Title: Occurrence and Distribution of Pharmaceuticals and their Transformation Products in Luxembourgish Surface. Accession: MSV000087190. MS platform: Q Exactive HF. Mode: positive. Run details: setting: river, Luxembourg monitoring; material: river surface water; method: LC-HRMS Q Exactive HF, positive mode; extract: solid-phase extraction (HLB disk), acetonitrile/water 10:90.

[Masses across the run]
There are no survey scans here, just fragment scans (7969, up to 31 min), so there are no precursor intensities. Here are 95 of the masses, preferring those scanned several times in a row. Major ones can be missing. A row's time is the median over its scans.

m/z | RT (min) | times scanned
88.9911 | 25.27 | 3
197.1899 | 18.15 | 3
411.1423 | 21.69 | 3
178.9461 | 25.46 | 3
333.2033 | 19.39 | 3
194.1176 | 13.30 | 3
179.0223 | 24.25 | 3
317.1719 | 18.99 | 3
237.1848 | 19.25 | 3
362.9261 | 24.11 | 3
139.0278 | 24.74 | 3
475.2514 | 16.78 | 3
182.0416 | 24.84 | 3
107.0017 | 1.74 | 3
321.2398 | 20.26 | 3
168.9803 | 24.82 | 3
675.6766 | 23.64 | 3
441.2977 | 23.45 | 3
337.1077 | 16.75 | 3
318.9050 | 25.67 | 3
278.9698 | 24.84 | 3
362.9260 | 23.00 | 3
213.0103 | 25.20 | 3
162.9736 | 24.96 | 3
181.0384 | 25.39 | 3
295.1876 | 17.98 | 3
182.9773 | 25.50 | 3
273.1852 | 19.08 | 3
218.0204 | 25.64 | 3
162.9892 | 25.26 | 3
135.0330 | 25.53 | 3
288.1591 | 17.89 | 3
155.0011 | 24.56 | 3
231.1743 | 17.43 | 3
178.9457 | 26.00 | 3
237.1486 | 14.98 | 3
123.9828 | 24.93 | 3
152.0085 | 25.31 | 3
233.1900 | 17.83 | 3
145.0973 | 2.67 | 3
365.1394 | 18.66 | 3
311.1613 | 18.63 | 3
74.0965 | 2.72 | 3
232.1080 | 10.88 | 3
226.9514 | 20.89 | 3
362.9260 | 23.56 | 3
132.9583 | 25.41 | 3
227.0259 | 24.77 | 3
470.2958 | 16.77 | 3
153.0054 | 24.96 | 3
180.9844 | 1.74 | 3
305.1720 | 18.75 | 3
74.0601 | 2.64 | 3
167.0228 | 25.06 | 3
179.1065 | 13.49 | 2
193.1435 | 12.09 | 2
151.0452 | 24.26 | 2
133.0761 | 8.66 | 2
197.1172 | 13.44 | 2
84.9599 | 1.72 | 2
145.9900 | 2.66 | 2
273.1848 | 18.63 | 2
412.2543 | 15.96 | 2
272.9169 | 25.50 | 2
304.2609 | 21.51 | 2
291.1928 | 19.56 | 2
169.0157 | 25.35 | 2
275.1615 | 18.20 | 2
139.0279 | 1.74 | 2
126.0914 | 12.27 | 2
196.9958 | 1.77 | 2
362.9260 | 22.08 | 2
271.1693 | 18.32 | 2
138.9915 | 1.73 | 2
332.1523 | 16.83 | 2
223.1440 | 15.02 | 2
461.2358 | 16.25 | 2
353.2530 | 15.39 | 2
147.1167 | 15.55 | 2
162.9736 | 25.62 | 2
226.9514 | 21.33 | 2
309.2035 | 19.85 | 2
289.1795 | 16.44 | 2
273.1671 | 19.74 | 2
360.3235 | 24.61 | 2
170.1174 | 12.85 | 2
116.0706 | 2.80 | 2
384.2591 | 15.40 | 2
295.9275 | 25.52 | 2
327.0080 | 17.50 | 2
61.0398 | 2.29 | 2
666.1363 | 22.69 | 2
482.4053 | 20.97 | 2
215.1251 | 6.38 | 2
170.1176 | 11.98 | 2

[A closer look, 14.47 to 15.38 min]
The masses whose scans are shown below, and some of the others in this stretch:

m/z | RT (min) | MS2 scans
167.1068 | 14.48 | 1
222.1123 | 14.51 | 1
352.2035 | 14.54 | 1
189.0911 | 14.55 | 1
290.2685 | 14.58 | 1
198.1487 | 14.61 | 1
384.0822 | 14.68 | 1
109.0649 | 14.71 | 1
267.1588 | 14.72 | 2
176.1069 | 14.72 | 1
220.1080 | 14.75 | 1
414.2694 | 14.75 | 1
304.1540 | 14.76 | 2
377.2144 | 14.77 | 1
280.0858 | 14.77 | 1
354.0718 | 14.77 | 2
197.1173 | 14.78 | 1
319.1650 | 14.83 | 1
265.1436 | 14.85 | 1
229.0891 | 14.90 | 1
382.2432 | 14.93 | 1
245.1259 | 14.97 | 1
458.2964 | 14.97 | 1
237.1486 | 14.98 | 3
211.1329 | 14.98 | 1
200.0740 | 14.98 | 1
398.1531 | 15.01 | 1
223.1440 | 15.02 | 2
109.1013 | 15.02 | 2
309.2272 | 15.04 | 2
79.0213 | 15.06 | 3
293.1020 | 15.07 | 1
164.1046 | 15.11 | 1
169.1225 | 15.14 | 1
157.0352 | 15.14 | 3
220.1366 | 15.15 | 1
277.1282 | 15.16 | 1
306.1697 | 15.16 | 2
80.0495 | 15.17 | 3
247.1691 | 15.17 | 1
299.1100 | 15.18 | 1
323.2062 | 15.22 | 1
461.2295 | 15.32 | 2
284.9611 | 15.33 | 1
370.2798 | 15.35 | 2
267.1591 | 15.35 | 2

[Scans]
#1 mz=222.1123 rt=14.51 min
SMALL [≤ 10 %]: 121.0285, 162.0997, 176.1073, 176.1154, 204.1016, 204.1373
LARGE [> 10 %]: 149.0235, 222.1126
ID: Assigned ions: 204.1016 C12H14NO2+, 176.1073 C11H14NO+, 149.0235 C8H5O3+. Ion formula C12H16NO3+; adduct and structure open.

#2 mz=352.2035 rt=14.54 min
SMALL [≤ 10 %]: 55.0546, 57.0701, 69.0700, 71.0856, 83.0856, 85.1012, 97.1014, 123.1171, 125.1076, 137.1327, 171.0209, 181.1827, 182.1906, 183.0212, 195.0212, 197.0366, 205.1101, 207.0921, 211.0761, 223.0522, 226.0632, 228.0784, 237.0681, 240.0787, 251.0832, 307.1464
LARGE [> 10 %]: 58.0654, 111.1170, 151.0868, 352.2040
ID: Neutral losses: C2H7N to 307.1464. Small ions: 151.0868 C8H11N2O+, 111.1170 C8H15+, 83.0856 C6H11+, 69.0700 C5H9+, 58.0654 C3H8N+. Formula: undetermined. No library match.

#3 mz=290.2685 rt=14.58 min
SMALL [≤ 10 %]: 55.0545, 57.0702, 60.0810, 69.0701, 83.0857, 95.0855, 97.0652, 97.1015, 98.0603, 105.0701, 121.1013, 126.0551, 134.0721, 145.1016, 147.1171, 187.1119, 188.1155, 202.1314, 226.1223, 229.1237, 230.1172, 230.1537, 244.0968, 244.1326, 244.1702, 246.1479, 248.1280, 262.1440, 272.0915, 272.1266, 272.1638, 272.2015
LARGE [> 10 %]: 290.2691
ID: Small ions: 83.0857 C6H11+, 69.0701 C5H9+, 60.0810 C3H10N+, 57.0702 C4H9+, 55.0545 C4H7+. Formula: undetermined. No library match.

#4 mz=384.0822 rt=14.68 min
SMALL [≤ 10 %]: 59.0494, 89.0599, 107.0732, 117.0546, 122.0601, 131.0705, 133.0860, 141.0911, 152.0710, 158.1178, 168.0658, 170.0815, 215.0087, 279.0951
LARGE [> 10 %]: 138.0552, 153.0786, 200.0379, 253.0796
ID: [M+H]+ of C16H15F2N3O4S. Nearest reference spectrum Pantoprazole, COc1ccnc(CS(=O)c2nc3ccc(OC(F)F)cc3[nH]2)c1OC; the fit is partial, so an isomer is as likely. (Organoheterocyclic compounds / Benzimidazoles)

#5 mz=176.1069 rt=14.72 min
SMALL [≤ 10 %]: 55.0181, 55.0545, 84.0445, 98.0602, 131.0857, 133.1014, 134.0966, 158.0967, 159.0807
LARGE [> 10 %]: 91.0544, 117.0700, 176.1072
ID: Ion C11H14NO+, likely [M+H]+ of C11H13NO; structure open.
Structure candidates, most likely first: 20% O=C1CCC(Cc2ccccc2)N1 as [M+H]+ | 3% 4-amino-5-phenylpentanoic acid, NC(CCC(=O)O)Cc1ccccc1 as [M+H-H2O]+ | 77% none of these

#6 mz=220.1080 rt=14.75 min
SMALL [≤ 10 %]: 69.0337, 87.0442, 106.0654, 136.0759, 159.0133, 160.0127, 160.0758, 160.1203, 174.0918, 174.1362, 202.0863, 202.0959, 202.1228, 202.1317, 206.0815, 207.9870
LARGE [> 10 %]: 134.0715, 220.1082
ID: Fragments: 134.0715 C7H8N3+, 87.0442 C4H7O2+. Ion C11H14N3O2+, likely [M+H]+ of C11H13N3O2; structure open.

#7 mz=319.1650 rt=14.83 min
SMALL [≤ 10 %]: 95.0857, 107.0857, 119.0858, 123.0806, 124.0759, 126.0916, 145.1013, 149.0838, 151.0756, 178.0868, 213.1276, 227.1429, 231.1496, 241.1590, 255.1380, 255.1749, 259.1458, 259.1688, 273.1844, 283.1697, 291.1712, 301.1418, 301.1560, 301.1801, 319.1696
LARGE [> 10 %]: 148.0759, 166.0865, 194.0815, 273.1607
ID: Ion C17H23N2O4+, likely [M+H]+ of C17H22N2O4; structure open.

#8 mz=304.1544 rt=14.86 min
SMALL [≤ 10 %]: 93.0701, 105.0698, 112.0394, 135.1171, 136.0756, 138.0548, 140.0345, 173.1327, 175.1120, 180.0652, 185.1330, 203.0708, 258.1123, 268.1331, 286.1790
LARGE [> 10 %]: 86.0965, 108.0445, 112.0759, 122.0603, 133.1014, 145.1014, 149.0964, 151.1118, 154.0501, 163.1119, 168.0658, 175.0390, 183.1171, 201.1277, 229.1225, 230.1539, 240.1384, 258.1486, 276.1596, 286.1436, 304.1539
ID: Assigned ions: 286.1436 C17H20NO3+, 258.1486 C16H20NO2+, 240.1384 C16H18NO+. Ion formula C17H22NO4+; adduct and structure open.

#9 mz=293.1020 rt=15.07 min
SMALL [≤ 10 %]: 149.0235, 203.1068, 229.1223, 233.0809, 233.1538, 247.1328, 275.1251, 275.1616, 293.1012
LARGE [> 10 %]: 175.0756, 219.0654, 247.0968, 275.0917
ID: Ion formula C15H17O6+; adduct and structure open.

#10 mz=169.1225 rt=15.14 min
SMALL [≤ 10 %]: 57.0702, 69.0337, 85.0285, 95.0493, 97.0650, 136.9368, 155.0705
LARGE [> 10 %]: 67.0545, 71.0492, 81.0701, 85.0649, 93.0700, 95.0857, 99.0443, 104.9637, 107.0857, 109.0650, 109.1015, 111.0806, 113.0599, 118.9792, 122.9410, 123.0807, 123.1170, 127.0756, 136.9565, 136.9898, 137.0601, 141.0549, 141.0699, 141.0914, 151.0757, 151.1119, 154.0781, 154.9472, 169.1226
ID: Neutral losses: H2O to 151.1119, CH2O2 to 123.1170, C2H6O to 123.0807, C2H4O2 to 109.1015. Ion C10H17O2+, likely [M+H]+ of C10H16O2; structure open.
Structure candidates for C10H16O2 [M+H]+, most likely first: 8% Geranic acid, CC(C)=CCCC(C)=CC(=O)O | 8% jasmolactone, CC=CCCC1CCCC(=O)O1 | 5% UNII-X12NB2ST6R, CCC=CCCC1CCC(=O)O1 | 5% 1,2-campholide, CC12CCC(CC(=O)O1)C2(C)C | 74% none of these

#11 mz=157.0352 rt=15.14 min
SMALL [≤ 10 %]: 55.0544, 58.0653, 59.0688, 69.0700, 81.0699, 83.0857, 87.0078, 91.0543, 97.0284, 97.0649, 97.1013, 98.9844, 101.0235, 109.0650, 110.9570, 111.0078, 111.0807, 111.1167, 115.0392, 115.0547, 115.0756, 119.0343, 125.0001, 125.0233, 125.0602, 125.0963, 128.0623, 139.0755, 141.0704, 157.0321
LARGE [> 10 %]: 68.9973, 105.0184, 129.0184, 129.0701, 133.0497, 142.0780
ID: Tentative composition C4H13O2S2+. Another ion of the same compound would help confirm this.

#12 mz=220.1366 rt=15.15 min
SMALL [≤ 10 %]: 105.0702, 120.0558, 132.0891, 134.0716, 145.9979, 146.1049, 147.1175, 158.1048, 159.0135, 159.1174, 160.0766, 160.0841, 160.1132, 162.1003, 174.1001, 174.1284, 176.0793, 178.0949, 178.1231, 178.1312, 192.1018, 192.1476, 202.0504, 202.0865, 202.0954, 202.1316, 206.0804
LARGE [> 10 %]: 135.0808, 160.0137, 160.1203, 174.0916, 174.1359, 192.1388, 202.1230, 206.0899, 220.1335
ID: Formula: undetermined. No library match.

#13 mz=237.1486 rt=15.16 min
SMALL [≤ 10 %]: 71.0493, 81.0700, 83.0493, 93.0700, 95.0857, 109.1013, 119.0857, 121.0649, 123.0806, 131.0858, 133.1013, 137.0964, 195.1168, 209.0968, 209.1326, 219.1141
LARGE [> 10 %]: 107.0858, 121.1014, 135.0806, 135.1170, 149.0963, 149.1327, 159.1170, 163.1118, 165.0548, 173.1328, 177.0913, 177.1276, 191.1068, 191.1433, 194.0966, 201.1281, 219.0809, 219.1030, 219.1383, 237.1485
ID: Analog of parthenolide (C=C1C(=O)OC2C1CCC(C)=CCCC1(C)OC21); mass difference -12.0000, -C. Likely C14H20O3, observed as [M+H]+. The link is tentative.

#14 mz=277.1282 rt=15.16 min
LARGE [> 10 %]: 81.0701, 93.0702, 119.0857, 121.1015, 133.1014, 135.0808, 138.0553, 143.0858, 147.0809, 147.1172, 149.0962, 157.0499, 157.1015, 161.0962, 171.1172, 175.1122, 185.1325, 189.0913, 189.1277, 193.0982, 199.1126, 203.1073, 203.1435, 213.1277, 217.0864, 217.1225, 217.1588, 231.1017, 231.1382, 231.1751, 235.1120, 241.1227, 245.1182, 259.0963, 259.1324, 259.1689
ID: Ion formula C12H21O7+; adduct and structure open. A better scan would help confirm this.

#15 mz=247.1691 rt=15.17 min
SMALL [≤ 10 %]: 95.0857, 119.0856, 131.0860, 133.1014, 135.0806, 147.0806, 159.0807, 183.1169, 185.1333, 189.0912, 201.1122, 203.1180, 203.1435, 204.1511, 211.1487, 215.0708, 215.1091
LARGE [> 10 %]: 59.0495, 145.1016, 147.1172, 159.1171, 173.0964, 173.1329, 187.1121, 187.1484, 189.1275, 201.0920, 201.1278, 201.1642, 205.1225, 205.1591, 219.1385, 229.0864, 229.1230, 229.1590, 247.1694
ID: Neutral losses: H2O to 229.1590, C2H2O to 205.1591, C2H6O to 201.1278, C2H4O2 to 187.1484. Peaks explained: 205.1591 C14H21O+, 201.1278 C14H17O+, 187.1484 C14H19+, 187.1121 C13H15O+. Ion formula C16H23O2+; adduct and structure open.

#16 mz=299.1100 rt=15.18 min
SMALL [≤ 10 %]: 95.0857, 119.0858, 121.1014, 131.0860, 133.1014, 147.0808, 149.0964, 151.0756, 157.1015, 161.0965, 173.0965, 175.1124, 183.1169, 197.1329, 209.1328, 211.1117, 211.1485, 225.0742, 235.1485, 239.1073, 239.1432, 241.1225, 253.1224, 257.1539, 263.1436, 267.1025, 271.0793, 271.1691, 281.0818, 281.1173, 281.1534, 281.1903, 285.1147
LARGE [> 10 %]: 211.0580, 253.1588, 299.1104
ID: Probably not a sample metabolite as such: calcium adduct ion, CaC12H23N2O2S+.

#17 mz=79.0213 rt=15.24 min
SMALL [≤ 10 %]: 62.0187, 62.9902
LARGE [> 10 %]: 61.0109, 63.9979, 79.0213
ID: Neutral losses: H2O to 61.0109. Dimethyl sulfoxide, C[S+](C)[O-]; C2H6OS, [M+H]+. No standard was run.
Structure candidates for C2H6OS [M+H]+, most likely first: 90% Dimethyl sulfoxide, C[S+](C)[O-] | 10% none of these

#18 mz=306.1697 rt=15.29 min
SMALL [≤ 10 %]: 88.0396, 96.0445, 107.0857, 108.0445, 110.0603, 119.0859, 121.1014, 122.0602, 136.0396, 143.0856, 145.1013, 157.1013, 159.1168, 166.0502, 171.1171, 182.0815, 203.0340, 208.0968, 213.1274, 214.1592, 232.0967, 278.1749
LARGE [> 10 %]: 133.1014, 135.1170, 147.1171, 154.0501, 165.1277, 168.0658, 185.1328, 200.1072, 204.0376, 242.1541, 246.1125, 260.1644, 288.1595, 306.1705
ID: Assigned ions: 288.1595 C17H22NO3+, 242.1541 C16H20NO+, 154.0501 C7H8NO3+, 147.1171 C11H15+. Ion C17H24NO4+, likely [M+H]+ of C17H23NO4; structure open.

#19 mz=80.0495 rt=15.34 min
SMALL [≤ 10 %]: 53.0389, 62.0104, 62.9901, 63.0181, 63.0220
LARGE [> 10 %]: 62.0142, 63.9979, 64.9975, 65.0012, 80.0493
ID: Neutral losses: NH3 to 63.0220. Tentative composition C5H6N+.

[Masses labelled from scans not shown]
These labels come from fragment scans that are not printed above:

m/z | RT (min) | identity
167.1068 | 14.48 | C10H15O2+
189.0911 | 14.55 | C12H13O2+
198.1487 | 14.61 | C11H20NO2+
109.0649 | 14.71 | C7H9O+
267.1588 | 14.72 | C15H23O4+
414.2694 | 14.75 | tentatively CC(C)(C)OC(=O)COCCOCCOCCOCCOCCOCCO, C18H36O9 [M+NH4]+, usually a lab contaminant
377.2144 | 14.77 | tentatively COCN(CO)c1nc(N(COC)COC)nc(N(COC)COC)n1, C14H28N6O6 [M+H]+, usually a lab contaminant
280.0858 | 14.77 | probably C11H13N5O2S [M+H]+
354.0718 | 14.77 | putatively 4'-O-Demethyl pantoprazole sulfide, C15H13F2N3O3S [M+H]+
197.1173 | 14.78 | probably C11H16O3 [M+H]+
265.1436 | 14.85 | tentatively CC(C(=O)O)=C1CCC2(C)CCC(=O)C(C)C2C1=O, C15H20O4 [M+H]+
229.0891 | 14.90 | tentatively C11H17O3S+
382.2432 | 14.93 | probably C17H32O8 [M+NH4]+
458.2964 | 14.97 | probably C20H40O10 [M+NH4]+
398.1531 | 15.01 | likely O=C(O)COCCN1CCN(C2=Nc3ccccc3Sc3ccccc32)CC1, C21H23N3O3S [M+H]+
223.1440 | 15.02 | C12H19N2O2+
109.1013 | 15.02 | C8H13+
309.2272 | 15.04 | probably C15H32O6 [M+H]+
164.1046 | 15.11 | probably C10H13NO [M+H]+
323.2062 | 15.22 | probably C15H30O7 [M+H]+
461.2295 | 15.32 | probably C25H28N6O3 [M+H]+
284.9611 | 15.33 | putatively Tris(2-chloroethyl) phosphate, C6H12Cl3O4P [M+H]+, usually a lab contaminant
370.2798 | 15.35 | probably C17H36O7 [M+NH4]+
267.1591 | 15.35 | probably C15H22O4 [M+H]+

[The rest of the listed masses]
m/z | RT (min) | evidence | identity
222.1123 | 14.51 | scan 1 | C12H16NO3+
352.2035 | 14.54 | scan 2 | unknown
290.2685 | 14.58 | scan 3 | unknown
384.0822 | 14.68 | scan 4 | tentatively Pantoprazole or an isomer, C16H15F2N3O4S [M+H]+
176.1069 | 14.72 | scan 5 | probably C11H13NO [M+H]+
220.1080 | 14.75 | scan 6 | probably C11H13N3O2 [M+H]+
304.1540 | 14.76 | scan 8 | C17H22NO4+
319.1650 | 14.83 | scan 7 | probably C17H22N2O4 [M+H]+
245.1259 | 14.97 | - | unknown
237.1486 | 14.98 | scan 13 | probably C14H20O3 [M+H]+
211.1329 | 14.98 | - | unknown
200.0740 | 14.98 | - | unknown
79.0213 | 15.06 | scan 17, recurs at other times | Dimethyl sulfoxide, C2H6OS [M+H]+, usually a lab contaminant (perhaps background, or a peak's tail)
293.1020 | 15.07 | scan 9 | C15H17O6+
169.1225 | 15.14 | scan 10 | probably C10H16O2 [M+H]+
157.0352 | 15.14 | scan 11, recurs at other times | tentatively C4H13O2S2+ (perhaps background, or a peak's tail)
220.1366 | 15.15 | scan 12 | unknown
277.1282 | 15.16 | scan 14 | probably C12H21O7+
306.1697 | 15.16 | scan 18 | probably C17H23NO4 [M+H]+
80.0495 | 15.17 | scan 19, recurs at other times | tentatively C5H6N+ (perhaps background, or a peak's tail)
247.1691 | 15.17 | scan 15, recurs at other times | C16H23O2+ (perhaps background, or a peak's tail)
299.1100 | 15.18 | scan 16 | probably a calcium adduct ion